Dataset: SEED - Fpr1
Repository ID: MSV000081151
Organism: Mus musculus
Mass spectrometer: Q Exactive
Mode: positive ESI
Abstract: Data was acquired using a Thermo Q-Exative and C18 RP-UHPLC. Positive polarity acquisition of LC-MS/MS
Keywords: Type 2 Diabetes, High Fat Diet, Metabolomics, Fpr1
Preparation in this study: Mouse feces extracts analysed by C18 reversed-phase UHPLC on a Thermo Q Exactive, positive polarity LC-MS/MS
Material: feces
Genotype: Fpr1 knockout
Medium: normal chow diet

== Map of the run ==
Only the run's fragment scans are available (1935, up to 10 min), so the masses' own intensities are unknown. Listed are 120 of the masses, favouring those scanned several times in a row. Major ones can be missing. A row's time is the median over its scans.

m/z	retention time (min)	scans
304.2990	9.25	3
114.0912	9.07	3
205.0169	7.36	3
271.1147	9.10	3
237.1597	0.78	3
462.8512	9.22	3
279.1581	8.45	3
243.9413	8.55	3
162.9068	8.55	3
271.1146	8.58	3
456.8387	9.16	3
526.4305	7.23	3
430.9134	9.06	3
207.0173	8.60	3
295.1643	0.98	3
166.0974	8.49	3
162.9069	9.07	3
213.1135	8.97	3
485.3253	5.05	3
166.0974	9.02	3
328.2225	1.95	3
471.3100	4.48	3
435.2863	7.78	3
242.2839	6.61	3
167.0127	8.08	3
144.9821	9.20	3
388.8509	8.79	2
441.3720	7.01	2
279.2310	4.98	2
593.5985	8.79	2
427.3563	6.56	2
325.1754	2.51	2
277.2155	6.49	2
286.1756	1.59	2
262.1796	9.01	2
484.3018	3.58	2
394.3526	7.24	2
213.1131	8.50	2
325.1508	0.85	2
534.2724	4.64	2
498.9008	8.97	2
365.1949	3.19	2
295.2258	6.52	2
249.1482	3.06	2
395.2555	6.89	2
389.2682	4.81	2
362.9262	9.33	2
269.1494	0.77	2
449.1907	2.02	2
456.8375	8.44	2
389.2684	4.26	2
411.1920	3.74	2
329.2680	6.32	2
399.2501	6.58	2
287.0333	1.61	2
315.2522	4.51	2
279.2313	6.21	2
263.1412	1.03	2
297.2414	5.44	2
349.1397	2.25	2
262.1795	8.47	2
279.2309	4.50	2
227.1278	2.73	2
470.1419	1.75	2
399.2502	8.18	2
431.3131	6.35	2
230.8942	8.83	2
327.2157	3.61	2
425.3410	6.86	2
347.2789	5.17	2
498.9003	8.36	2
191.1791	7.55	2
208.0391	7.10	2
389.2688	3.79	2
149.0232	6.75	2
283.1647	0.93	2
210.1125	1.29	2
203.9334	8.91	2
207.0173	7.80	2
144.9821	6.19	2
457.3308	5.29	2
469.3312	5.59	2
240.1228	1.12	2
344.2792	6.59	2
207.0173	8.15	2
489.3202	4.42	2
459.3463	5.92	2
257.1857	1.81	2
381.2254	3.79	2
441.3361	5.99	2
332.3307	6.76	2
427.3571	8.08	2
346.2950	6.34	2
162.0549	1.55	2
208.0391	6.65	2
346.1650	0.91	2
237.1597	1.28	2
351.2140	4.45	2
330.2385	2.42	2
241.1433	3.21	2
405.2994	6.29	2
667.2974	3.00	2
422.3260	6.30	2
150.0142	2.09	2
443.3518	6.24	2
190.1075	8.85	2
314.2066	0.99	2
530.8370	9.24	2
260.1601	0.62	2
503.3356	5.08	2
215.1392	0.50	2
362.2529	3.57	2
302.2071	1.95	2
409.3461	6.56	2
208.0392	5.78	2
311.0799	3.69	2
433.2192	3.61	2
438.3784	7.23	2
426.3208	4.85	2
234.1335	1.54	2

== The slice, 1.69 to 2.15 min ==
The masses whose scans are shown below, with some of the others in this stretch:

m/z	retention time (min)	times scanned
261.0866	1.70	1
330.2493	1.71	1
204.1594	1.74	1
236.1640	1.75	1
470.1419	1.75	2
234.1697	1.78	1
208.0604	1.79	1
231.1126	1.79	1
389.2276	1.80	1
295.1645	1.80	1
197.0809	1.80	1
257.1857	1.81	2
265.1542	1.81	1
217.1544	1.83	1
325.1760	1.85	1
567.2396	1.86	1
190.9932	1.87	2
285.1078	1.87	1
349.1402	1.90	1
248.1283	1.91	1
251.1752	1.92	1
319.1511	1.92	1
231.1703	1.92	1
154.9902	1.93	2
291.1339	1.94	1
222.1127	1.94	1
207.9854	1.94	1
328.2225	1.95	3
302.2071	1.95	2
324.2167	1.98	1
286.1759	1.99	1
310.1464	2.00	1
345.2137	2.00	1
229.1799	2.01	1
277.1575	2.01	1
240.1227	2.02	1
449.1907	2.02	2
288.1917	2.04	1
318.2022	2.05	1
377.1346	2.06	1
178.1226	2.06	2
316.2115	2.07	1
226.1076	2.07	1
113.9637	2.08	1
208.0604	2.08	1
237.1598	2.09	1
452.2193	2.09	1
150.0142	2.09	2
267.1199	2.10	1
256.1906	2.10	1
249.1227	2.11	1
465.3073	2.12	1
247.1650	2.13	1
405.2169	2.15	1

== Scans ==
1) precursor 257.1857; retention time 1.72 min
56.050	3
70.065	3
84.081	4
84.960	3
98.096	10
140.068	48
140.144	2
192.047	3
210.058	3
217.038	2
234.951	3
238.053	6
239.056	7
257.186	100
Best ion formula, uncertain: C13H25N2O3+. The call may need more than this one scan.

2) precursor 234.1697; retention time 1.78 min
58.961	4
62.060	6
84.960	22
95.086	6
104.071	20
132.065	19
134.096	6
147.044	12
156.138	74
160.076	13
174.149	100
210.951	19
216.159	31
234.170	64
Ion formula C11H24NO4+; adduct and structure open. Likely class: Carboxylic acids and derivatives.
Annotated peaks:
62.060 C2H8NO+
95.086 C7H11+
104.071 C4H10NO2+
132.065 C5H10NO3+
134.096 C9H12N+
156.138 C9H18NO+ (loss of C2H6O3)
174.149 C9H20NO2+ (loss of C2H4O2)
216.159 C11H22NO3+ (loss of H2O)
234.170 C11H24NO4+ (precursor)

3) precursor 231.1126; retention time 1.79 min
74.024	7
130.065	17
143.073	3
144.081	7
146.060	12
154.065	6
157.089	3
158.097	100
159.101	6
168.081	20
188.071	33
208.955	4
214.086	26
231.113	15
Neutral formula C13H14N2O2 ([M+H]+); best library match Tetrahydroharman-3-carboxylic acid, SMILES c1ccc2c3c([nH]c2c1)C(C)NC(C(=O)O)C3. Class: Harmala alkaloids.
Annotated peaks:
74.024 C2H4NO2+
130.065 C9H8N+ indolylmethyl (quinolinium)
144.081 C10H10N+ (loss of C3H5NO2)
146.060 C9H8NO+ (loss of C4H7NO)
154.065 C11H8N+ (loss of C2H7NO2)
158.097 C11H12N+ (loss of C2H3NO2)
168.081 C12H10N+ (loss of CH5NO2)
188.071 C11H10NO2+ (loss of C2H5N)
214.086 C13H12NO2+ (loss of NH3)
231.113 C13H15N2O2+ (precursor)

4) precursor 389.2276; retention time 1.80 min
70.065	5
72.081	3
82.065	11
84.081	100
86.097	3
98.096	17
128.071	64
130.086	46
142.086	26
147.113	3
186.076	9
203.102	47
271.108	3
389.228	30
Ion C18H33N2O7+, likely [M+H]+ of C18H32N2O7; structure open. Likely class: Carboxylic acids and derivatives.
Annotated peaks:
70.065 C4H8N+
82.065 C5H8N+
84.081 C5H10N+
98.096 C6H12N+
128.071 C6H10NO2+
130.086 C6H12NO2+
142.086 C7H12NO2+
186.076 C8H12NO4+
203.102 C8H15N2O4+
389.228 C18H33N2O7+ (precursor)

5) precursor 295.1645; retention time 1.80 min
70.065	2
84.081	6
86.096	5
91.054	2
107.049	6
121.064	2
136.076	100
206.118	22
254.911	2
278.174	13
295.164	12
C15H22N2O4, [M+H]+: H-Tyr-Ile-OH or an isomer (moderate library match). CCC(C)C(NC(=O)C(N)Cc1ccc(O)cc1)C(=O)O The spectrum does not separate it from H-Tyr-Leu-OH (CC(C)CC(NC(=O)C(N)Cc1ccc(O)cc1)C(=O)O). Compound class: Organic acids and derivatives > Carboxylic acids and derivatives.
Annotated peaks:
86.096 C5H12N+
91.054 C7H7+
121.064 C8H9O+
136.076 C8H10NO+
295.164 C15H23N2O4+ (precursor)

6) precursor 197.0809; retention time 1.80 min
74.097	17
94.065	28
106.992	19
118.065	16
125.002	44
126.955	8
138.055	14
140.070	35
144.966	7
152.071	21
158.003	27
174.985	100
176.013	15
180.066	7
Best ion formula, uncertain: C10H13O4+. This ion alone may not settle the call. Some main peaks are unassigned, so the spectrum may be mixed.

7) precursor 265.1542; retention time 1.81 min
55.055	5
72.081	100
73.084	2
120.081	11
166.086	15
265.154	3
Likely Valylphenylalanine, CC(C)C(N)C(=O)NC(Cc1ccccc1)C(=O)O or a close isomer (C14H20N2O3, [M+H]+). Likely class: Carboxylic acids and derivatives.
Annotated peaks:
55.055 C4H7+
72.081 C4H10N+
120.081 C8H10N+
166.086 C9H12NO2+ (loss of C5H9NO)
265.154 C14H21N2O3+ (precursor)

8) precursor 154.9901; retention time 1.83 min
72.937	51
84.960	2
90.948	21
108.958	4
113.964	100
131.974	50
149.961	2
Reads as inorganic or metal-containing ion.

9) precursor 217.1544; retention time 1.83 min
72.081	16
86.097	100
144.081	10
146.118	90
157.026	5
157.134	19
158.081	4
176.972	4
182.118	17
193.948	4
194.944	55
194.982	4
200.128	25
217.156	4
Ion C10H21N2O3+, likely [M+H]+ of C10H20N2O3; structure open. Likely class: Carboxylic acids and derivatives.
Annotated peaks:
72.081 C4H10N+
86.097 C5H12N+
146.118 C7H16NO2+ (loss of C3H5NO)
157.134 C8H17N2O+ (loss of C2H4O2)
158.081 C7H12NO3+ (loss of C3H9N)
182.118 C10H16NO2+ (loss of H2O + NH3)
200.128 C10H18NO3+ (loss of NH3)
217.156 C10H21N2O3+ (precursor)

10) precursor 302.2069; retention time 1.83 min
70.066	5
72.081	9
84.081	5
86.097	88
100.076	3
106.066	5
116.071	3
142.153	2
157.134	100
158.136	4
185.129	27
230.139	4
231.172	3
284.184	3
[M+H]+ of C14H27N3O4; a weak lead is Ala-Ile-Val, CCC(C)C(NC(=O)C(C)N)C(=O)NC(C(=O)O)C(C)C or something close to it.
Annotated peaks:
70.066 C4H8N+
72.081 C4H10N+
84.081 C5H10N+
86.097 C5H12N+
106.066 C7H8N+
157.134 C8H17N2O+
185.129 C9H17N2O2+

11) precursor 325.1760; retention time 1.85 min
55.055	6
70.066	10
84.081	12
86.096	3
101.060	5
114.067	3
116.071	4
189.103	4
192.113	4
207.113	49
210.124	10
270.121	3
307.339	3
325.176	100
Ion formula C16H25N2O5+; adduct and structure open. A better scan would help confirm this.
Annotated peaks:
55.055 C4H7+
70.066 C4H8N+
84.081 C5H10N+
86.096 C5H12N+
101.060 C5H9O2+
116.071 C5H10NO2+
189.103 C11H13N2O+
207.113 C11H15N2O2+
325.176 C16H25N2O5+ (precursor)

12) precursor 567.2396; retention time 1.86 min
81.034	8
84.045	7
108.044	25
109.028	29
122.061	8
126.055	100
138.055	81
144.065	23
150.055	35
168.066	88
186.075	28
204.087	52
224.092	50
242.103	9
Ion C23H39N2O14+, likely [M+H]+ of C23H38N2O14; structure open. Likely class: Organooxygen compounds.
Annotated peaks:
81.034 C5H5O+
84.045 C4H6NO+
108.044 C6H6NO+
109.028 C6H5O2+
122.061 C7H8NO+
126.055 C6H8NO2+
138.055 C7H8NO2+
144.065 C6H10NO3+
150.055 C8H8NO2+
168.066 C8H10NO3+
186.075 C8H12NO4+
204.087 C8H14NO5+
224.092 C11H14NO4+
242.103 C11H16NO5+
Possible structures for C23H38N2O14 [M+H]+ (probability):
0.15 CCCC(=O)OCC1OC(O)C(NC(C)=O)C(OC(C)C(=O)O)C1OC1OC(CO)C(O)C(O)C1NC(C)=O (in silico)
0.85 something else

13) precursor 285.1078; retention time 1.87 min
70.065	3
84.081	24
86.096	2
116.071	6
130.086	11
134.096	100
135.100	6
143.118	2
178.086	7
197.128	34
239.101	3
Formula C12H16N2O6 ([M+H]+), rings plus double bonds: 6. No structure assigned.
Annotated peaks:
84.081 C5H10N+
116.071 C5H10NO2+
130.086 C6H12NO2+
134.096 C9H12N+
178.086 C10H12NO2+
197.128 C10H17N2O2+ (loss of C2O4)

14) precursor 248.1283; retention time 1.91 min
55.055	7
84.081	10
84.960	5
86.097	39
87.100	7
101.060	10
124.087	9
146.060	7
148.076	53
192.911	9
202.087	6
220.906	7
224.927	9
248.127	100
Best ion formula, uncertain: C14H18NO3+.
Annotated peaks:
55.055 C4H7+
84.081 C5H10N+
86.097 C5H12N+
101.060 C5H9O2+
146.060 C9H8NO+
148.076 C9H10NO+
202.087 C12H12NO2+ (loss of C2H6O)
248.127 C14H18NO3+ (precursor)

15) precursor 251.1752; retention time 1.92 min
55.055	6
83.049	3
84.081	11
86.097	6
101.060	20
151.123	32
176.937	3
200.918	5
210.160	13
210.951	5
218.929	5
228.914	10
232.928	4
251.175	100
Best ion formula, uncertain: C14H23N2O2+. A better scan would help confirm this.
Annotated peaks:
55.055 C4H7+
83.049 C5H7O+
84.081 C5H10N+
86.097 C5H12N+
101.060 C5H9O2+
151.123 C9H15N2+
251.175 C14H23N2O2+ (precursor)

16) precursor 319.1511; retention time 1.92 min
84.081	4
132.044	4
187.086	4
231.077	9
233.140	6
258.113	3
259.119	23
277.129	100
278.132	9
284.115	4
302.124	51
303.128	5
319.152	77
Best ion formula, uncertain: C14H19N6O3+.
Annotated peaks:
84.081 C5H10N+
132.044 C8H6NO+
231.077 C12H11N2O3+ (loss of C2H8N4)
233.140 C12H17N4O+ (loss of C2H2N2O2)
259.119 C13H15N4O2+ (loss of CH4N2O)
277.129 C13H17N4O3+ (loss of CH2N2)
284.115 C14H14N5O2+ (loss of H2O + NH3)
302.124 C14H16N5O3+ (loss of NH3)
319.152 C14H19N6O3+ (precursor)

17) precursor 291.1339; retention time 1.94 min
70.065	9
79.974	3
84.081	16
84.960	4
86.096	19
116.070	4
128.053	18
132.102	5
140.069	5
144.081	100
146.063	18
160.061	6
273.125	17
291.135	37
Tentatively O=C(O)CCC(NCCc1c[nH]c2ccccc12)C(=O)O (C15H18N2O4, [M+H]+).
Annotated peaks:
70.065 C4H8N+
84.081 C5H10N+
86.096 C5H12N+
116.070 C5H10NO2+
132.102 C6H14NO2+
144.081 C10H10N+
160.061 C6H10NO4+
291.135 C15H19N2O4+ (precursor)
Possible structures for C15H18N2O4 [M+H]+ (probability):
0.55 O=C(O)CCC(NCCc1c[nH]c2ccccc12)C(=O)O
0.06 CC(=O)OC(C)C(NCc1c[nH]c2ccccc12)C(=O)O
0.39 something else

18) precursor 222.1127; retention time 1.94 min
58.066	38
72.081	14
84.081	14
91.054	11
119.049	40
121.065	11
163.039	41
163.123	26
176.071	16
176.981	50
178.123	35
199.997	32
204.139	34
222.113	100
Best ion formula, uncertain: C12H16NO3+.
Annotated peaks:
58.066 C3H8N+
72.081 C4H10N+
84.081 C5H10N+
91.054 C7H7+
119.049 C8H7O+
121.065 C8H9O+
163.039 C9H7O3+ (loss of C3H9N)
176.071 C10H10NO2+ (loss of C2H6O)
178.123 C11H16NO+ (loss of CO2)
222.113 C12H16NO3+ (precursor)

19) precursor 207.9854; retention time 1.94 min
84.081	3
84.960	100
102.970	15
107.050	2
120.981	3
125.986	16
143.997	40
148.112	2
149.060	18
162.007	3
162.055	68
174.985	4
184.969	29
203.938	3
Reads as inorganic or metal-containing ion.

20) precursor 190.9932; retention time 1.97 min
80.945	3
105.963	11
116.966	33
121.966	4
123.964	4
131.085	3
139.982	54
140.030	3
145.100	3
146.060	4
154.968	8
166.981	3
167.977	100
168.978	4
Reads as inorganic or metal-containing ion.

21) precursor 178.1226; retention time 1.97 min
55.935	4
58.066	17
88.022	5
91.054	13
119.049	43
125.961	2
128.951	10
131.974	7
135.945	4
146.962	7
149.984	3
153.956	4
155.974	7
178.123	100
Ion formula C11H16NO+; adduct and structure open.
Annotated peaks:
58.066 C3H8N+
91.054 C7H7+ (loss of C4H9NO)
119.049 C8H7O+ (loss of C3H9N)
178.123 C11H16NO+ (precursor)
Possible structures for C11H16NO [M]+ (probability):
0.28 (2-formylphenyl)methyl-trimethylazanium, C[N+](C)(C)Cc1ccccc1C=O
0.17 trimethyl(phenacyl)azanium, C[N+](C)(C)CC(=O)c1ccccc1
0.11 (3-formylphenyl)methyl-trimethylazanium, C[N+](C)(C)Cc1cccc(C=O)c1
0.07 (4-formylphenyl)methyl-trimethylazanium, C[N+](C)(C)Cc1ccc(C=O)cc1
0.37 something else

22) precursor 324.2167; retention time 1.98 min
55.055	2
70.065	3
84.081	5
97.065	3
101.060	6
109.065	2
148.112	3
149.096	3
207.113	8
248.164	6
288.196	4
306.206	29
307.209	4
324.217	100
Best ion formula, uncertain: C18H30NO4+.
Annotated peaks:
55.055 C4H7+
70.065 C4H8N+
84.081 C5H10N+
97.065 C6H9O+
101.060 C5H9O2+
109.065 C7H9O+
148.112 C10H14N+
149.096 C10H13O+
248.164 C15H22NO2+ (loss of C3H8O2)
288.196 C18H26NO2+ (loss of 2 H2O)
306.206 C18H28NO3+ (loss of H2O)
324.217 C18H30NO4+ (precursor)

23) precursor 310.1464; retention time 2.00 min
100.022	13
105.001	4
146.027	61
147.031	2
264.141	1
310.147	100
Level 4: C16H23NO3S | [M+H]+.
Annotated peaks:
100.022 C4H6NS+
105.001 C3H5O2S+
146.027 C5H8NO2S+
310.147 C16H24NO3S+ (precursor)

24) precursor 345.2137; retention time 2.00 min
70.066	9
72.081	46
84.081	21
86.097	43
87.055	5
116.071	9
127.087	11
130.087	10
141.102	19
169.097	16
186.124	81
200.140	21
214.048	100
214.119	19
Ion C15H29N4O5+, likely [M+H]+ of C15H28N4O5; structure open.
Annotated peaks:
70.066 C4H8N+
72.081 C4H10N+
84.081 C5H10N+
86.097 C5H12N+
87.055 C3H7N2O+
116.071 C5H10NO2+
127.087 C6H11N2O+
130.087 C6H12NO2+
141.102 C7H13N2O+
169.097 C8H13N2O2+
186.124 C8H16N3O2+
200.140 C9H18N3O2+
214.119 C9H16N3O3+
Possible structures for C15H28N4O5 [M+H]+ (probability):
0.16 Asn-Val-Ile, CCC(C)C(NC(=O)C(NC(=O)C(N)CC(N)=O)C(C)C)C(=O)O
0.06 Asn-Val-Leu, CC(C)CC(NC(=O)C(NC(=O)C(N)CC(N)=O)C(C)C)C(=O)O
0.78 something else

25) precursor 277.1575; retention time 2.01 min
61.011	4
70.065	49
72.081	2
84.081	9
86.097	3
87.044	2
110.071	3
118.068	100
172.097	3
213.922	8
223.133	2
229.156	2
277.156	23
Ion C12H25N2O3S+, likely [M+H]+ of C12H24N2O3S; structure open. Likely class: Carboxylic acids and derivatives.
Annotated peaks:
70.065 C4H8N+
84.081 C5H10N+
118.068 C5H12NS+
277.156 C12H25N2O3S+ (precursor)

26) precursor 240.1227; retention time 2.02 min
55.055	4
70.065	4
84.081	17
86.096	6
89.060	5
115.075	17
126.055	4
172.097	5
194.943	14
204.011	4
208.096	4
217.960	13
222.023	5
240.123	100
Best ion formula, uncertain: C12H18NO4+.
Annotated peaks:
55.055 C4H7+
70.065 C4H8N+
84.081 C5H10N+
86.096 C5H12N+
89.060 C4H9O2+
115.075 C6H11O2+
126.055 C6H8NO2+
172.097 C8H14NO3+ (loss of C4H4O)
208.096 C11H14NO3+ (loss of CH4O)
240.123 C12H18NO4+ (precursor)

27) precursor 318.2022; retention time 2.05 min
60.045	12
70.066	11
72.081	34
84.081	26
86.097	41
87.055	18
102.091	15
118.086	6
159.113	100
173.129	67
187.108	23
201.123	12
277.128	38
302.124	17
Ion C14H28N3O5+, likely [M+H]+ of C14H27N3O5; structure open. Likely class: Carboxylic acids and derivatives.
Annotated peaks:
60.045 C2H6NO+
70.066 C4H8N+
72.081 C4H10N+
84.081 C5H10N+
86.097 C5H12N+
87.055 C3H7N2O+
102.091 C5H12NO+
118.086 C5H12NO2+
159.113 C7H15N2O2+
173.129 C8H17N2O2+
187.108 C8H15N2O3+
201.123 C9H17N2O3+
Possible structures for C14H27N3O5 [M+H]+ (probability):
0.20 Ser-Val-Ile, CCC(C)C(NC(=O)C(NC(=O)C(N)CO)C(C)C)C(=O)O
0.15 Ser-Val-Leu, CC(C)CC(NC(=O)C(NC(=O)C(N)CO)C(C)C)C(=O)O
0.07 Ser-Leu-Val, CC(C)CC(NC(=O)C(N)CO)C(=O)NC(C(=O)O)C(C)C
0.58 something else

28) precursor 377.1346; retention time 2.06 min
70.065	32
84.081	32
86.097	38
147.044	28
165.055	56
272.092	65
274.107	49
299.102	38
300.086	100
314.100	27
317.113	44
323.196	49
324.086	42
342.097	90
Precursor loses H2O + NH3 to 342.097, C2H4O2 to 317.113. Low-mass fragments fit 86.097 C5H12N+, 84.081 C5H10N+, 70.065 C4H8N+. Candidate ion formulas, none certain: C18H21N2O7+, score 0.30. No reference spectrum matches.

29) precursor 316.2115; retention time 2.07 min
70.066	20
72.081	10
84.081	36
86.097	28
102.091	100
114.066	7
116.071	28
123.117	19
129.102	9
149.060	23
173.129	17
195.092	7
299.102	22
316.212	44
Best ion formula, uncertain: C16H30NO5+. A better scan would help confirm this.
Annotated peaks:
70.066 C4H8N+
72.081 C4H10N+
84.081 C5H10N+
86.097 C5H12N+
102.091 C5H12NO+
116.071 C5H10NO2+
123.117 C9H15+
149.060 C9H9O2+
316.212 C16H30NO5+ (precursor)

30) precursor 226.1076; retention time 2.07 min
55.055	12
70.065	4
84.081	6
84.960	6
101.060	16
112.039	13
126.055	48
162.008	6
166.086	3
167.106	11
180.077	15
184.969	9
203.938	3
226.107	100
Best ion formula, uncertain: C11H16NO4+. The call may need more than this one scan.
Annotated peaks:
55.055 C4H7+
70.065 C4H8N+
84.081 C5H10N+
101.060 C5H9O2+
112.039 C5H6NO2+
126.055 C6H8NO2+
166.086 C9H12NO2+ (loss of C2H4O2)
167.106 C10H15O2+ (loss of CHNO2)
226.107 C11H16NO4+ (precursor)

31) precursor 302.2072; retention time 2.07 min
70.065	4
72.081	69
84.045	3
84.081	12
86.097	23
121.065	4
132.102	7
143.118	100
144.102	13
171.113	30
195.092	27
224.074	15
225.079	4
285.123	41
Ion C14H28N3O4+, likely [M+H]+ of C14H27N3O4; structure open.
Annotated peaks:
70.065 C4H8N+
72.081 C4H10N+
84.081 C5H10N+
86.097 C5H12N+
132.102 C6H14NO2+
143.118 C7H15N2O+
144.102 C7H14NO2+
171.113 C8H15N2O2+
Possible structures for C14H27N3O4 [M+H]+ (probability):
0.17 Ala-Val-Ile, CCC(C)C(NC(=O)C(NC(=O)C(C)N)C(C)C)C(=O)O
0.12 Ala-Val-Leu, CC(C)CC(NC(=O)C(NC(=O)C(C)N)C(C)C)C(=O)O
0.71 something else

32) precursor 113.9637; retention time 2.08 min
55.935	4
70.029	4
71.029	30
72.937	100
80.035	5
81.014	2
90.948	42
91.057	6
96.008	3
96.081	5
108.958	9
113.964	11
Reads as iron adduct ion (FeC2H4NO+).

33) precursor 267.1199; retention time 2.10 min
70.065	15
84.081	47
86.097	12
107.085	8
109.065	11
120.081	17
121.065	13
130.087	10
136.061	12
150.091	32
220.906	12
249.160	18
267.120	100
Low-mass fragments fit 130.087 C6H12NO2+, 120.081 C8H10N+, 107.085 C8H11+, 86.097 C5H12N+, 84.081 C5H10N+, 70.065 C4H8N+. No formula scored well. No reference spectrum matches.

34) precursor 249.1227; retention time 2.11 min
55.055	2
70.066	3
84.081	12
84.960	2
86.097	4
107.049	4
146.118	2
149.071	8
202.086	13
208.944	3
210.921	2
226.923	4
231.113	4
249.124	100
Best ion formula, uncertain: C13H17N2O3+.
Annotated peaks:
55.055 C4H7+
70.066 C4H8N+
84.081 C5H10N+
86.097 C5H12N+
107.049 C7H7O+
149.071 C8H9N2O+
202.086 C12H12NO2+ (loss of CH5NO)
231.113 C13H15N2O2+ (loss of H2O)
249.124 C13H17N2O3+ (precursor)

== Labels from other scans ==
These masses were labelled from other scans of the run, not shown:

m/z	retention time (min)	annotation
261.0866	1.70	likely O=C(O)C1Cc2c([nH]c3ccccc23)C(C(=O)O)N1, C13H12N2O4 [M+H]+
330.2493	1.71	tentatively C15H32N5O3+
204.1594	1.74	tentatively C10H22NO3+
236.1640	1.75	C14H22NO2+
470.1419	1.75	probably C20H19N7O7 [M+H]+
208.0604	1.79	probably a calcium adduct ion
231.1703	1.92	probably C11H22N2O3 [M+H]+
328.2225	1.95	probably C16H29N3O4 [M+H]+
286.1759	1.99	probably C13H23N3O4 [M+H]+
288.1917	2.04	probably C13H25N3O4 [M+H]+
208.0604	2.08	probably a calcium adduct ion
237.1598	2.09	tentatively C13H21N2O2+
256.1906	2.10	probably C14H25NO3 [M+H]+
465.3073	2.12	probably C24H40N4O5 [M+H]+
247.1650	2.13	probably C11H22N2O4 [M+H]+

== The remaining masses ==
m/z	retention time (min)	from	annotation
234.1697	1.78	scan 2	C11H24NO4+
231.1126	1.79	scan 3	putatively Tetrahydroharman-3-carboxylic acid, C13H14N2O2 [M+H]+
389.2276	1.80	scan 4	probably C18H32N2O7 [M+H]+
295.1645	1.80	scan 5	tentatively H-Tyr-Ile-OH or an isomer, C15H22N2O4 [M+H]+
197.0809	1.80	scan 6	tentatively C10H13O4+ (the spectrum may be mixed)
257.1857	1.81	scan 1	tentatively C13H25N2O3+
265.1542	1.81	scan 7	likely Valylphenylalanine or an isomer, C14H20N2O3 [M+H]+
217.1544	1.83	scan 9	probably C10H20N2O3 [M+H]+
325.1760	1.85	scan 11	probably C16H25N2O5+
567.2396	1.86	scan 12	probably C23H38N2O14 [M+H]+
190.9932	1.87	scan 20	probably an inorganic or metal-containing ion
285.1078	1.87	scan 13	probably C12H16N2O6 [M+H]+
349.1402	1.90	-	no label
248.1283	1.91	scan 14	tentatively C14H18NO3+
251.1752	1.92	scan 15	tentatively C14H23N2O2+
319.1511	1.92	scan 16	tentatively C14H19N6O3+
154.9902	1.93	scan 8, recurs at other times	probably an inorganic or metal-containing ion (perhaps background, or a peak's tail)
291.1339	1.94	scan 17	tentatively O=C(O)CCC(NCCc1c[nH]c2ccccc12)C(=O)O, C15H18N2O4 [M+H]+
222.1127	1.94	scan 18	tentatively C12H16NO3+
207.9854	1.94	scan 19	probably an inorganic or metal-containing ion
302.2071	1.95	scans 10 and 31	tentatively Ala-Ile-Val or an isomer, C14H27N3O4 [M+H]+
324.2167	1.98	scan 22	tentatively C18H30NO4+
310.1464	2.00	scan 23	probably C16H23NO3S [M+H]+
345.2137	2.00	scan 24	probably C15H28N4O5 [M+H]+
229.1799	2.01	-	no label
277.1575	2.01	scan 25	probably C12H24N2O3S [M+H]+
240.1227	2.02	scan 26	tentatively C12H18NO4+
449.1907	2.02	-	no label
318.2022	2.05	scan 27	probably C14H27N3O5 [M+H]+
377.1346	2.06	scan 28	no label
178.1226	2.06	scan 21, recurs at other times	C11H16NO+ (perhaps background, or a peak's tail)
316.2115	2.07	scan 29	tentatively C16H30NO5+
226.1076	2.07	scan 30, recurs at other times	tentatively C11H16NO4+ (perhaps background, or a peak's tail)
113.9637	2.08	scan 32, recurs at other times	probably an iron adduct ion (perhaps background, or a peak's tail)
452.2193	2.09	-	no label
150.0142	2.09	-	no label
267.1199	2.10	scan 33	no label
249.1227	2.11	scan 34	tentatively C13H17N2O3+
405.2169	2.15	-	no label